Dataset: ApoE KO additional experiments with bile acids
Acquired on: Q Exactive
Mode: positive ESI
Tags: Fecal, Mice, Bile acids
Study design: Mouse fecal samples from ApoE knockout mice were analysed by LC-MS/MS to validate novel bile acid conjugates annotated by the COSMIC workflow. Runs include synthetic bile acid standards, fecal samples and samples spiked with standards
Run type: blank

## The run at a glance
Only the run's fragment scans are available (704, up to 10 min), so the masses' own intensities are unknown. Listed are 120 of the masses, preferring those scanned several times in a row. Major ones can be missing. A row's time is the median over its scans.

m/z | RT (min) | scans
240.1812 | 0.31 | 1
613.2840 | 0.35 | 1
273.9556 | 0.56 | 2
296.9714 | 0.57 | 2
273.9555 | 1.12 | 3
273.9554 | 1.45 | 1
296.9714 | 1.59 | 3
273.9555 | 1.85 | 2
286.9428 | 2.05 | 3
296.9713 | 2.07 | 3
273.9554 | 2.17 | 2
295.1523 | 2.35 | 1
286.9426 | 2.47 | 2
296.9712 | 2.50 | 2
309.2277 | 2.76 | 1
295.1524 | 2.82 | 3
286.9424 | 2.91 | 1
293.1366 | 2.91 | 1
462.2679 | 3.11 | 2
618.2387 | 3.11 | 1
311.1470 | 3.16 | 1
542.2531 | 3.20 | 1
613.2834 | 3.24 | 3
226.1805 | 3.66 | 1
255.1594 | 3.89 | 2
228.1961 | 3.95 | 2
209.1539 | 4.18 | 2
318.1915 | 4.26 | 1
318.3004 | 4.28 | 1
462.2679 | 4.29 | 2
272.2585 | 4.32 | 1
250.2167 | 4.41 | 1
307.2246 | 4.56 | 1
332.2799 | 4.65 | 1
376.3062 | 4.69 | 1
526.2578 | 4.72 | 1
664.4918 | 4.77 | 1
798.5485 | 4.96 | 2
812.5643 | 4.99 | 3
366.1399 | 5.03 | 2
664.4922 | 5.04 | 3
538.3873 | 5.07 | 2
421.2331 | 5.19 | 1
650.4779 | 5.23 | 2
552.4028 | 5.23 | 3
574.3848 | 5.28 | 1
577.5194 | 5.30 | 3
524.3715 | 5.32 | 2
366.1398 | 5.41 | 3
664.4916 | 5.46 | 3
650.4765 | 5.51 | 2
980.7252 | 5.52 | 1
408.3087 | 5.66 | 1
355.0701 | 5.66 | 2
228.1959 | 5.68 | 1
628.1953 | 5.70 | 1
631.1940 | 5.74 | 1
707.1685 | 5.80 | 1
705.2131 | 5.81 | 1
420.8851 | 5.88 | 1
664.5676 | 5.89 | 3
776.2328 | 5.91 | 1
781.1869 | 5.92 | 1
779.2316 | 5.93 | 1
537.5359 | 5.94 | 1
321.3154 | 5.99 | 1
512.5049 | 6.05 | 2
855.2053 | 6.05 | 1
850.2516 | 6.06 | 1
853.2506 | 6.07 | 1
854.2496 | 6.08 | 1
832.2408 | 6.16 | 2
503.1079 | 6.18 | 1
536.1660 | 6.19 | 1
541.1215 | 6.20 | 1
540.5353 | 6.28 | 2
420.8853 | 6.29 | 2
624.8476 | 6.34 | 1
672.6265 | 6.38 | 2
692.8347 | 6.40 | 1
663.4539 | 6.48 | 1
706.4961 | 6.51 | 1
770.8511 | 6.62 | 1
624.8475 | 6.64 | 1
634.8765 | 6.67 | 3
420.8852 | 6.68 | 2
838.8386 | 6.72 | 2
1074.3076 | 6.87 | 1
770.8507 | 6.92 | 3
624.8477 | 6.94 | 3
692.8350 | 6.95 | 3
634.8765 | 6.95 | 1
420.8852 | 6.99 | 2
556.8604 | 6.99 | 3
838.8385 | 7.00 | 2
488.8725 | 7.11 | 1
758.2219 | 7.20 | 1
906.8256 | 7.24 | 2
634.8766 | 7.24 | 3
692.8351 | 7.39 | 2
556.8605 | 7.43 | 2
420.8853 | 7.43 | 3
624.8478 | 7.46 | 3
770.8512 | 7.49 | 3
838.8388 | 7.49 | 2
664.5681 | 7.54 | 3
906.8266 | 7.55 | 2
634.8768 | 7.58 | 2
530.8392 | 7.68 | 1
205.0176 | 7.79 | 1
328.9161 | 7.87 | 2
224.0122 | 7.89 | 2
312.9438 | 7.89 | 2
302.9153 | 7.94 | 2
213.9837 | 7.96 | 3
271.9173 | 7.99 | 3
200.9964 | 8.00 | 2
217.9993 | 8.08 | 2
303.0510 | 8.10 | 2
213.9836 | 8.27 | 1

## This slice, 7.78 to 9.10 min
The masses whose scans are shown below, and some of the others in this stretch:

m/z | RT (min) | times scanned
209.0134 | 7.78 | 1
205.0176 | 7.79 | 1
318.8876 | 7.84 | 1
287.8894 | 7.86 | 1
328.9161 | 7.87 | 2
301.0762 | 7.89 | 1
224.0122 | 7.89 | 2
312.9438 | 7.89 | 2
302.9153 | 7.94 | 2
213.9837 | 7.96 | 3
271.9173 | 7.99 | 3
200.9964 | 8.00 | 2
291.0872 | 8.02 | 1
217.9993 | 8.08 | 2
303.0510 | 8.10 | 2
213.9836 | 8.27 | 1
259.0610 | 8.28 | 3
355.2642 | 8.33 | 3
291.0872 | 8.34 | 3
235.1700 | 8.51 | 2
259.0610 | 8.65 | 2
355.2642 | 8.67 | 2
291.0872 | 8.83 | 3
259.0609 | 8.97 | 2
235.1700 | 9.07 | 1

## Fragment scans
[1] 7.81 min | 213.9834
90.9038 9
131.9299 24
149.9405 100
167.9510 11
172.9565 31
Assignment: Reads as inorganic or metal-containing ion.

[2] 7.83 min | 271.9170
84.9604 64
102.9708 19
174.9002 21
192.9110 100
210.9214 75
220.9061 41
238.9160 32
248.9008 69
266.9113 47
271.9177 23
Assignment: Reads as inorganic or metal-containing ion.

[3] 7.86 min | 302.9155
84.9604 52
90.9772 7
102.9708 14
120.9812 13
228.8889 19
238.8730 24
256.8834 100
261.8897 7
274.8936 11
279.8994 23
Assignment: Reads as inorganic or metal-containing ion.

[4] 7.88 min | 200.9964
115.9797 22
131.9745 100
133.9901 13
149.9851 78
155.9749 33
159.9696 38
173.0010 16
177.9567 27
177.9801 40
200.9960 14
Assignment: Reads as inorganic or metal-containing ion.

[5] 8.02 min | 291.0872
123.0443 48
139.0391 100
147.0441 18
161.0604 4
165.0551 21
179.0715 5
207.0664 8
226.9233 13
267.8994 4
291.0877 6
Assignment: [M+H]+, C15H14O6, Oc1cc(O)c2c(c1)OC(c1ccc(O)c(O)c1)C(O)C2, epicatechin [level 2] The spectrum does not separate it from 3`,4,4`,5,7-Pentahydroxyflavan (Oc1cc(O)c2c(c1)OC(c1ccc(O)c(O)c1)CC2O). Compound class: Phenylpropanoids and polyketides / Flavonoids.
Fragment ions:
- 123.0443 C7H7O2+ (loss of C8H8O4)
- 139.0391 C7H7O3+ (loss of C8H8O3)
- 147.0441 C9H7O2+ (loss of C6H8O4)
- 161.0604 C10H9O2+ (loss of C5H6O4)
- 165.0551 C9H9O3+ (loss of C6H6O3)
- 179.0715 C10H11O3+ (loss of C5H4O3)
- 207.0664 C11H11O4+ (loss of C4H4O2)
- 291.0877 precursor

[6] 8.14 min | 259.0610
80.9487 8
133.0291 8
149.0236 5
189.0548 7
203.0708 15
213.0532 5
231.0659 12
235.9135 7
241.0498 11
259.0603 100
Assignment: Ion formula C14H11O5+; adduct and structure open.
Fragment ions:
- 133.0291 C8H5O2+ (loss of C6H6O3)
- 149.0236 C8H5O3+ (loss of C6H6O2)
- 189.0548 C11H9O3+ (loss of C3H2O2)
- 203.0708 C12H11O3+ (loss of C2O2)
- 231.0659 C13H11O4+ (loss of CO)
- 241.0498 C14H9O4+ (loss of H2O)
- 259.0603 precursor

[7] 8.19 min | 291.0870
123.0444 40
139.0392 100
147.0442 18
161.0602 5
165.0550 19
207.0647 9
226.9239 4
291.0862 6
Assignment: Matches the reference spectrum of epicatechin. Formula C15H14O6, ion [M+H]+, structure Oc1cc(O)c2c(c1)OC(c1ccc(O)c(O)c1)C(O)C2. Alternative with the same formula: 3`,4,4`,5,7-Pentahydroxyflavan (Oc1cc(O)c2c(c1)OC(c1ccc(O)c(O)c1)CC2O). Belongs to Phenylpropanoids and polyketides > Flavonoids.
Fragment ions:
- 123.0444 C7H7O2+ (loss of C8H8O4)
- 139.0392 C7H7O3+ (loss of C8H8O3)
- 147.0442 C9H7O2+ (loss of C6H8O4)
- 161.0602 C10H9O2+ (loss of C5H6O4)
- 165.0550 C9H9O3+ (loss of C6H6O3)
- 207.0647 C11H11O4+ (loss of C4H4O2)
- 291.0862 precursor

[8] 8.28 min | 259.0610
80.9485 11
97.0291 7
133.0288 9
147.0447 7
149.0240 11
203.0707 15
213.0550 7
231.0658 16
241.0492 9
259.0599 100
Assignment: Ion formula C14H11O5+; adduct and structure open.
Fragment ions:
- 97.0291 C5H5O2+ (loss of C9H6O3)
- 133.0288 C8H5O2+ (loss of C6H6O3)
- 147.0447 C9H7O2+ (loss of C5H4O3)
- 149.0240 C8H5O3+ (loss of C6H6O2)
- 203.0707 C12H11O3+ (loss of C2O2)
- 213.0550 C13H9O3+ (loss of CH2O2)
- 231.0658 C13H11O4+ (loss of CO)
- 241.0492 C14H9O4+ (loss of H2O)
- 259.0599 precursor

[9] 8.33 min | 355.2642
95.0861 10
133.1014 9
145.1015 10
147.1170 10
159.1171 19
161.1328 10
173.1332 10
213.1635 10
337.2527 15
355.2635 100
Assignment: Ion formula C24H35O2+; adduct and structure open. Class: Steroids and steroid derivatives.
Fragment ions:
- 95.0861 C7H11+
- 133.1014 C10H13+
- 145.1015 C11H13+
- 147.1170 C11H15+
- 159.1171 C12H15+ (loss of C12H20O2)
- 161.1328 C12H17+ (loss of C12H18O2)
- 173.1332 C13H17+ (loss of C11H18O2)
- 213.1635 C16H21+ (loss of C8H14O2)
- 337.2527 C24H33O+ (loss of H2O)
- 355.2635 precursor

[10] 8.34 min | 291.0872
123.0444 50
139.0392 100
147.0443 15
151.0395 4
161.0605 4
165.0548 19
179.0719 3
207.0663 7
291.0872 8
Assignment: epicatechin, C15H14O6, [M+H]+, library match (level 2). SMILES OC1Cc2c(O)cc(O)cc2OC1c1ccc(O)c(O)c1 Ambiguous: 3`,4,4`,5,7-Pentahydroxyflavan (Oc1cc(O)c2c(c1)OC(c1ccc(O)c(O)c1)CC2O) fits too. Compound class: Phenylpropanoids and polyketides > Flavonoids.
Fragment ions:
- 123.0444 C7H7O2+ (loss of C8H8O4)
- 139.0392 C7H7O3+ (loss of C8H8O3)
- 147.0443 C9H7O2+ (loss of C6H8O4)
- 151.0395 C8H7O3+ (loss of C7H8O3)
- 161.0605 C10H9O2+ (loss of C5H6O4)
- 165.0548 C9H9O3+ (loss of C6H6O3)
- 207.0663 C11H11O4+ (loss of C4H4O2)
- 291.0872 precursor

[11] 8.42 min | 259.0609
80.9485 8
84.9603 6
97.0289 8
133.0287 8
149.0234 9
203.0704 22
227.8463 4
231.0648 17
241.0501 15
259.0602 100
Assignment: Ion formula C14H11O5+; adduct and structure open.
Fragment ions:
- 97.0289 C5H5O2+ (loss of C9H6O3)
- 133.0287 C8H5O2+ (loss of C6H6O3)
- 149.0234 C8H5O3+ (loss of C6H6O2)
- 203.0704 C12H11O3+ (loss of C2O2)
- 231.0648 C13H11O4+ (loss of CO)
- 241.0501 C14H9O4+ (loss of H2O)
- 259.0602 precursor

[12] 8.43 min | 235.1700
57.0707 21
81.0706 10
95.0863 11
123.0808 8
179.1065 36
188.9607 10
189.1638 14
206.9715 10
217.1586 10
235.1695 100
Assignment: Ion formula C15H23O2+; adduct and structure open.
Fragment ions:
- 57.0707 C4H9+ (loss of C11H14O2)
- 81.0706 C6H9+ (loss of C9H14O2)
- 95.0863 C7H11+ (loss of C8H12O2)
- 123.0808 C8H11O+ (loss of C7H12O)
- 179.1065 C11H15O2+ (loss of C4H8)
- 189.1638 C14H21+ (loss of CH2O2)
- 217.1586 C15H21O+ (loss of H2O)
- 235.1695 precursor
Possible structures for C15H22O2 [M+H]+ (probability):
- 3,5-Di-tert-butylsalicylaldehyde, CC(C)(C)c1cc(C=O)c(O)c(C(C)(C)C)c1, p=0.05
- 3,5-Ditert-butyl-4-hydroxybenzaldehyde, CC(C)(C)c1cc(C=O)cc(C(C)(C)C)c1O, p=0.05
- none of these, p=0.90

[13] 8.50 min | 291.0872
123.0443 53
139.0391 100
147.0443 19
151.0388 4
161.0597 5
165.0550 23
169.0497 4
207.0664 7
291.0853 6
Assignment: Neutral formula C15H14O6 ([M+H]+); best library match epicatechin, SMILES Oc1cc(O)c2c(c1)OC(c1ccc(O)c(O)c1)C(O)C2. Ambiguous: 3`,4,4`,5,7-Pentahydroxyflavan (Oc1cc(O)c2c(c1)OC(c1ccc(O)c(O)c1)CC2O) fits too. (Phenylpropanoids and polyketides / Flavonoids).
Fragment ions:
- 123.0443 C7H7O2+ (loss of C8H8O4)
- 139.0391 C7H7O3+ (loss of C8H8O3)
- 147.0443 C9H7O2+ (loss of C6H8O4)
- 151.0388 C8H7O3+ (loss of C7H8O3)
- 161.0597 C10H9O2+ (loss of C5H6O4)
- 165.0550 C9H9O3+ (loss of C6H6O3)
- 169.0497 C8H9O4+ (loss of C7H6O2)
- 207.0664 C11H11O4+ (loss of C4H4O2)
- 291.0853 precursor

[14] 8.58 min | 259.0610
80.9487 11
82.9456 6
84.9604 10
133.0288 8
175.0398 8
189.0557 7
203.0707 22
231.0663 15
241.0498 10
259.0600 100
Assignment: Ion formula C14H11O5+; adduct and structure open.
Fragment ions:
- 133.0288 C8H5O2+ (loss of C6H6O3)
- 175.0398 C10H7O3+ (loss of C4H4O2)
- 189.0557 C11H9O3+ (loss of C3H2O2)
- 203.0707 C12H11O3+ (loss of C2O2)
- 231.0663 C13H11O4+ (loss of CO)
- 241.0498 C14H9O4+ (loss of H2O)
- 259.0600 precursor

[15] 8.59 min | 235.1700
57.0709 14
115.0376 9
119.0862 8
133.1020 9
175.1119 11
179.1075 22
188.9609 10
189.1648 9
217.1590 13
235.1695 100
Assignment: Ion formula C15H23O2+; adduct and structure open. Class: Prenol lipids.
Fragment ions:
- 57.0709 C4H9+ (loss of C11H14O2)
- 119.0862 C9H11+ (loss of C6H12O2)
- 133.1020 C10H13+ (loss of C5H10O2)
- 175.1119 C12H15O+ (loss of C3H8O)
- 179.1075 C11H15O2+ (loss of C4H8)
- 189.1648 C14H21+ (loss of CH2O2)
- 217.1590 C15H21O+ (loss of H2O)
- 235.1695 precursor

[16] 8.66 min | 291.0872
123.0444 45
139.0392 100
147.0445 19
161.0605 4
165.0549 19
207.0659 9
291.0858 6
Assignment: Putatively epicatechin (C15H14O6, [M+H]+): Oc1cc(O)c2c(c1)OC(c1ccc(O)c(O)c1)C(O)C2 Could also be 3`,4,4`,5,7-Pentahydroxyflavan (Oc1cc(O)c2c(c1)OC(c1ccc(O)c(O)c1)CC2O). Class: Phenylpropanoids and polyketides / Flavonoids.
Fragment ions:
- 123.0444 C7H7O2+ (loss of C8H8O4)
- 139.0392 C7H7O3+ (loss of C8H8O3)
- 147.0445 C9H7O2+ (loss of C6H8O4)
- 161.0605 C10H9O2+ (loss of C5H6O4)
- 165.0549 C9H9O3+ (loss of C6H6O3)
- 207.0659 C11H11O4+ (loss of C4H4O2)
- 291.0858 precursor

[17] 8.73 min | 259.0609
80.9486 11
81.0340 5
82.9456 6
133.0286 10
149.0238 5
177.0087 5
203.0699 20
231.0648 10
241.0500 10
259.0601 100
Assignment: Ion formula C14H11O5+; adduct and structure open.
Fragment ions:
- 81.0340 C5H5O+ (loss of C9H6O4)
- 133.0286 C8H5O2+ (loss of C6H6O3)
- 149.0238 C8H5O3+ (loss of C6H6O2)
- 203.0699 C12H11O3+ (loss of C2O2)
- 231.0648 C13H11O4+ (loss of CO)
- 241.0500 C14H9O4+ (loss of H2O)
- 259.0601 precursor

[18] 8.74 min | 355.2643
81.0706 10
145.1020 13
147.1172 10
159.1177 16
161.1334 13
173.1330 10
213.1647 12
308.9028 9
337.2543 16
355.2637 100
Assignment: Ion formula C24H35O2+; adduct and structure open. Class: Steroids and steroid derivatives.
Fragment ions:
- 81.0706 C6H9+
- 145.1020 C11H13+
- 147.1172 C11H15+
- 159.1177 C12H15+ (loss of C12H20O2)
- 161.1334 C12H17+ (loss of C12H18O2)
- 173.1330 C13H17+ (loss of C11H18O2)
- 213.1647 C16H21+ (loss of C8H14O2)
- 337.2543 C24H33O+ (loss of H2O)
- 355.2637 precursor

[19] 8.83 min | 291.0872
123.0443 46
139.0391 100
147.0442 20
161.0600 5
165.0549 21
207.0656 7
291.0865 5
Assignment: epicatechin, C15H14O6, [M+H]+, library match (level 2). SMILES Oc1cc(O)c2c(c1)OC(c1ccc(O)c(O)c1)C(O)C2 The spectrum does not separate it from 3`,4,4`,5,7-Pentahydroxyflavan (Oc1cc(O)c2c(c1)OC(c1ccc(O)c(O)c1)CC2O). Class: Phenylpropanoids and polyketides / Flavonoids.
Fragment ions:
- 123.0443 C7H7O2+ (loss of C8H8O4)
- 139.0391 C7H7O3+ (loss of C8H8O3)
- 147.0442 C9H7O2+ (loss of C6H8O4)
- 161.0600 C10H9O2+ (loss of C5H6O4)
- 165.0549 C9H9O3+ (loss of C6H6O3)
- 207.0656 C11H11O4+ (loss of C4H4O2)
- 291.0865 precursor

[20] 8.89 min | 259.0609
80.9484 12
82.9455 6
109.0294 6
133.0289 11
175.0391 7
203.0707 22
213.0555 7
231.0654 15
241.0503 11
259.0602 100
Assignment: Ion formula C14H11O5+; adduct and structure open.
Fragment ions:
- 109.0294 C6H5O2+ (loss of C8H6O3)
- 133.0289 C8H5O2+ (loss of C6H6O3)
- 175.0391 C10H7O3+ (loss of C4H4O2)
- 203.0707 C12H11O3+ (loss of C2O2)
- 213.0555 C13H9O3+ (loss of CH2O2)
- 231.0654 C13H11O4+ (loss of CO)
- 241.0503 C14H9O4+ (loss of H2O)
- 259.0602 precursor

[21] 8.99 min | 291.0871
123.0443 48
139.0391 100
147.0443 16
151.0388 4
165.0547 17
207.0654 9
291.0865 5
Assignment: Putatively epicatechin (C15H14O6, [M+H]+): Oc1cc(O)c2c(c1)OC(c1ccc(O)c(O)c1)C(O)C2 The isomer 3`,4,4`,5,7-Pentahydroxyflavan (Oc1cc(O)c2c(c1)OC(c1ccc(O)c(O)c1)CC2O) fits about as well. Belongs to Phenylpropanoids and polyketides / Flavonoids.
Fragment ions:
- 123.0443 C7H7O2+ (loss of C8H8O4)
- 139.0391 C7H7O3+ (loss of C8H8O3)
- 147.0443 C9H7O2+ (loss of C6H8O4)
- 151.0388 C8H7O3+ (loss of C7H8O3)
- 165.0547 C9H9O3+ (loss of C6H6O3)
- 207.0654 C11H11O4+ (loss of C4H4O2)
- 291.0865 precursor

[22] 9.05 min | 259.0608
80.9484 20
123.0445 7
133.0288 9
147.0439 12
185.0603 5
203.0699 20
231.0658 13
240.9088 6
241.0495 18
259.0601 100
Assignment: Ion formula C14H11O5+; adduct and structure open.
Fragment ions:
- 123.0445 C7H7O2+ (loss of C7H4O3)
- 133.0288 C8H5O2+ (loss of C6H6O3)
- 147.0439 C9H7O2+ (loss of C5H4O3)
- 185.0603 C12H9O2+ (loss of C2H2O3)
- 203.0699 C12H11O3+ (loss of C2O2)
- 231.0658 C13H11O4+ (loss of CO)
- 241.0495 C14H9O4+ (loss of H2O)
- 259.0601 precursor

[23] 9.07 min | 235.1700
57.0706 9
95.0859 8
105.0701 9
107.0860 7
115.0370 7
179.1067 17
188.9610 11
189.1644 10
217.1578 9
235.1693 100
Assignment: Ion formula C15H23O2+; adduct and structure open.
Fragment ions:
- 57.0706 C4H9+ (loss of C11H14O2)
- 95.0859 C7H11+ (loss of C8H12O2)
- 105.0701 C8H9+ (loss of C7H14O2)
- 107.0860 C8H11+ (loss of C7H12O2)
- 179.1067 C11H15O2+ (loss of C4H8)
- 189.1644 C14H21+ (loss of CH2O2)
- 235.1693 precursor

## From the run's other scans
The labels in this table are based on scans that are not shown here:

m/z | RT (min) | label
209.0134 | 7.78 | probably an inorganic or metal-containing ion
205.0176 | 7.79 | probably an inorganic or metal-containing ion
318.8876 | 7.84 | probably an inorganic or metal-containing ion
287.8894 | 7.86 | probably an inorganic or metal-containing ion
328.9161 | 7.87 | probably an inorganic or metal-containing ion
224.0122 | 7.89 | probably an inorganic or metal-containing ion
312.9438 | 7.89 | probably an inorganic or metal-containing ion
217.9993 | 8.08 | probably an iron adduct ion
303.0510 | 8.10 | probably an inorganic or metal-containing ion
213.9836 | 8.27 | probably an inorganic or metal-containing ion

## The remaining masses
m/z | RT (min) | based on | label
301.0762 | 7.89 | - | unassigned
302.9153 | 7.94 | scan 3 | probably an inorganic or metal-containing ion
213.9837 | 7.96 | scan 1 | probably an inorganic or metal-containing ion
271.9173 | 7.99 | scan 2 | probably an inorganic or metal-containing ion
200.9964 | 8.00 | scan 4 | probably an inorganic or metal-containing ion
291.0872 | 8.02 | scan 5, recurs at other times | putatively epicatechin or an isomer, C15H14O6 [M+H]+ (perhaps background, or a peak's tail)
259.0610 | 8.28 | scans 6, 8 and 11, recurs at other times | C14H11O5+ (perhaps background, or a peak's tail)
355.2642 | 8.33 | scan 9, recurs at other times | C24H35O2+ (perhaps background, or a peak's tail)
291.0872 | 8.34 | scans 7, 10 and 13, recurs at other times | putatively epicatechin or an isomer, C15H14O6 [M+H]+ (perhaps background, or a peak's tail)
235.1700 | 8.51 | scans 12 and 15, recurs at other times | C15H23O2+ (perhaps background, or a peak's tail)
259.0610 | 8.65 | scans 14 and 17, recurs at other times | C14H11O5+ (perhaps background, or a peak's tail)
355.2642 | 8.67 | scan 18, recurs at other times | C24H35O2+ (perhaps background, or a peak's tail)
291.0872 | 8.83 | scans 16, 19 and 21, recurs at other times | putatively epicatechin or an isomer, C15H14O6 [M+H]+ (perhaps background, or a peak's tail)
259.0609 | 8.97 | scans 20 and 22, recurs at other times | C14H11O5+ (perhaps background, or a peak's tail)
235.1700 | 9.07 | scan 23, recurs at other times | C15H23O2+ (perhaps background, or a peak's tail)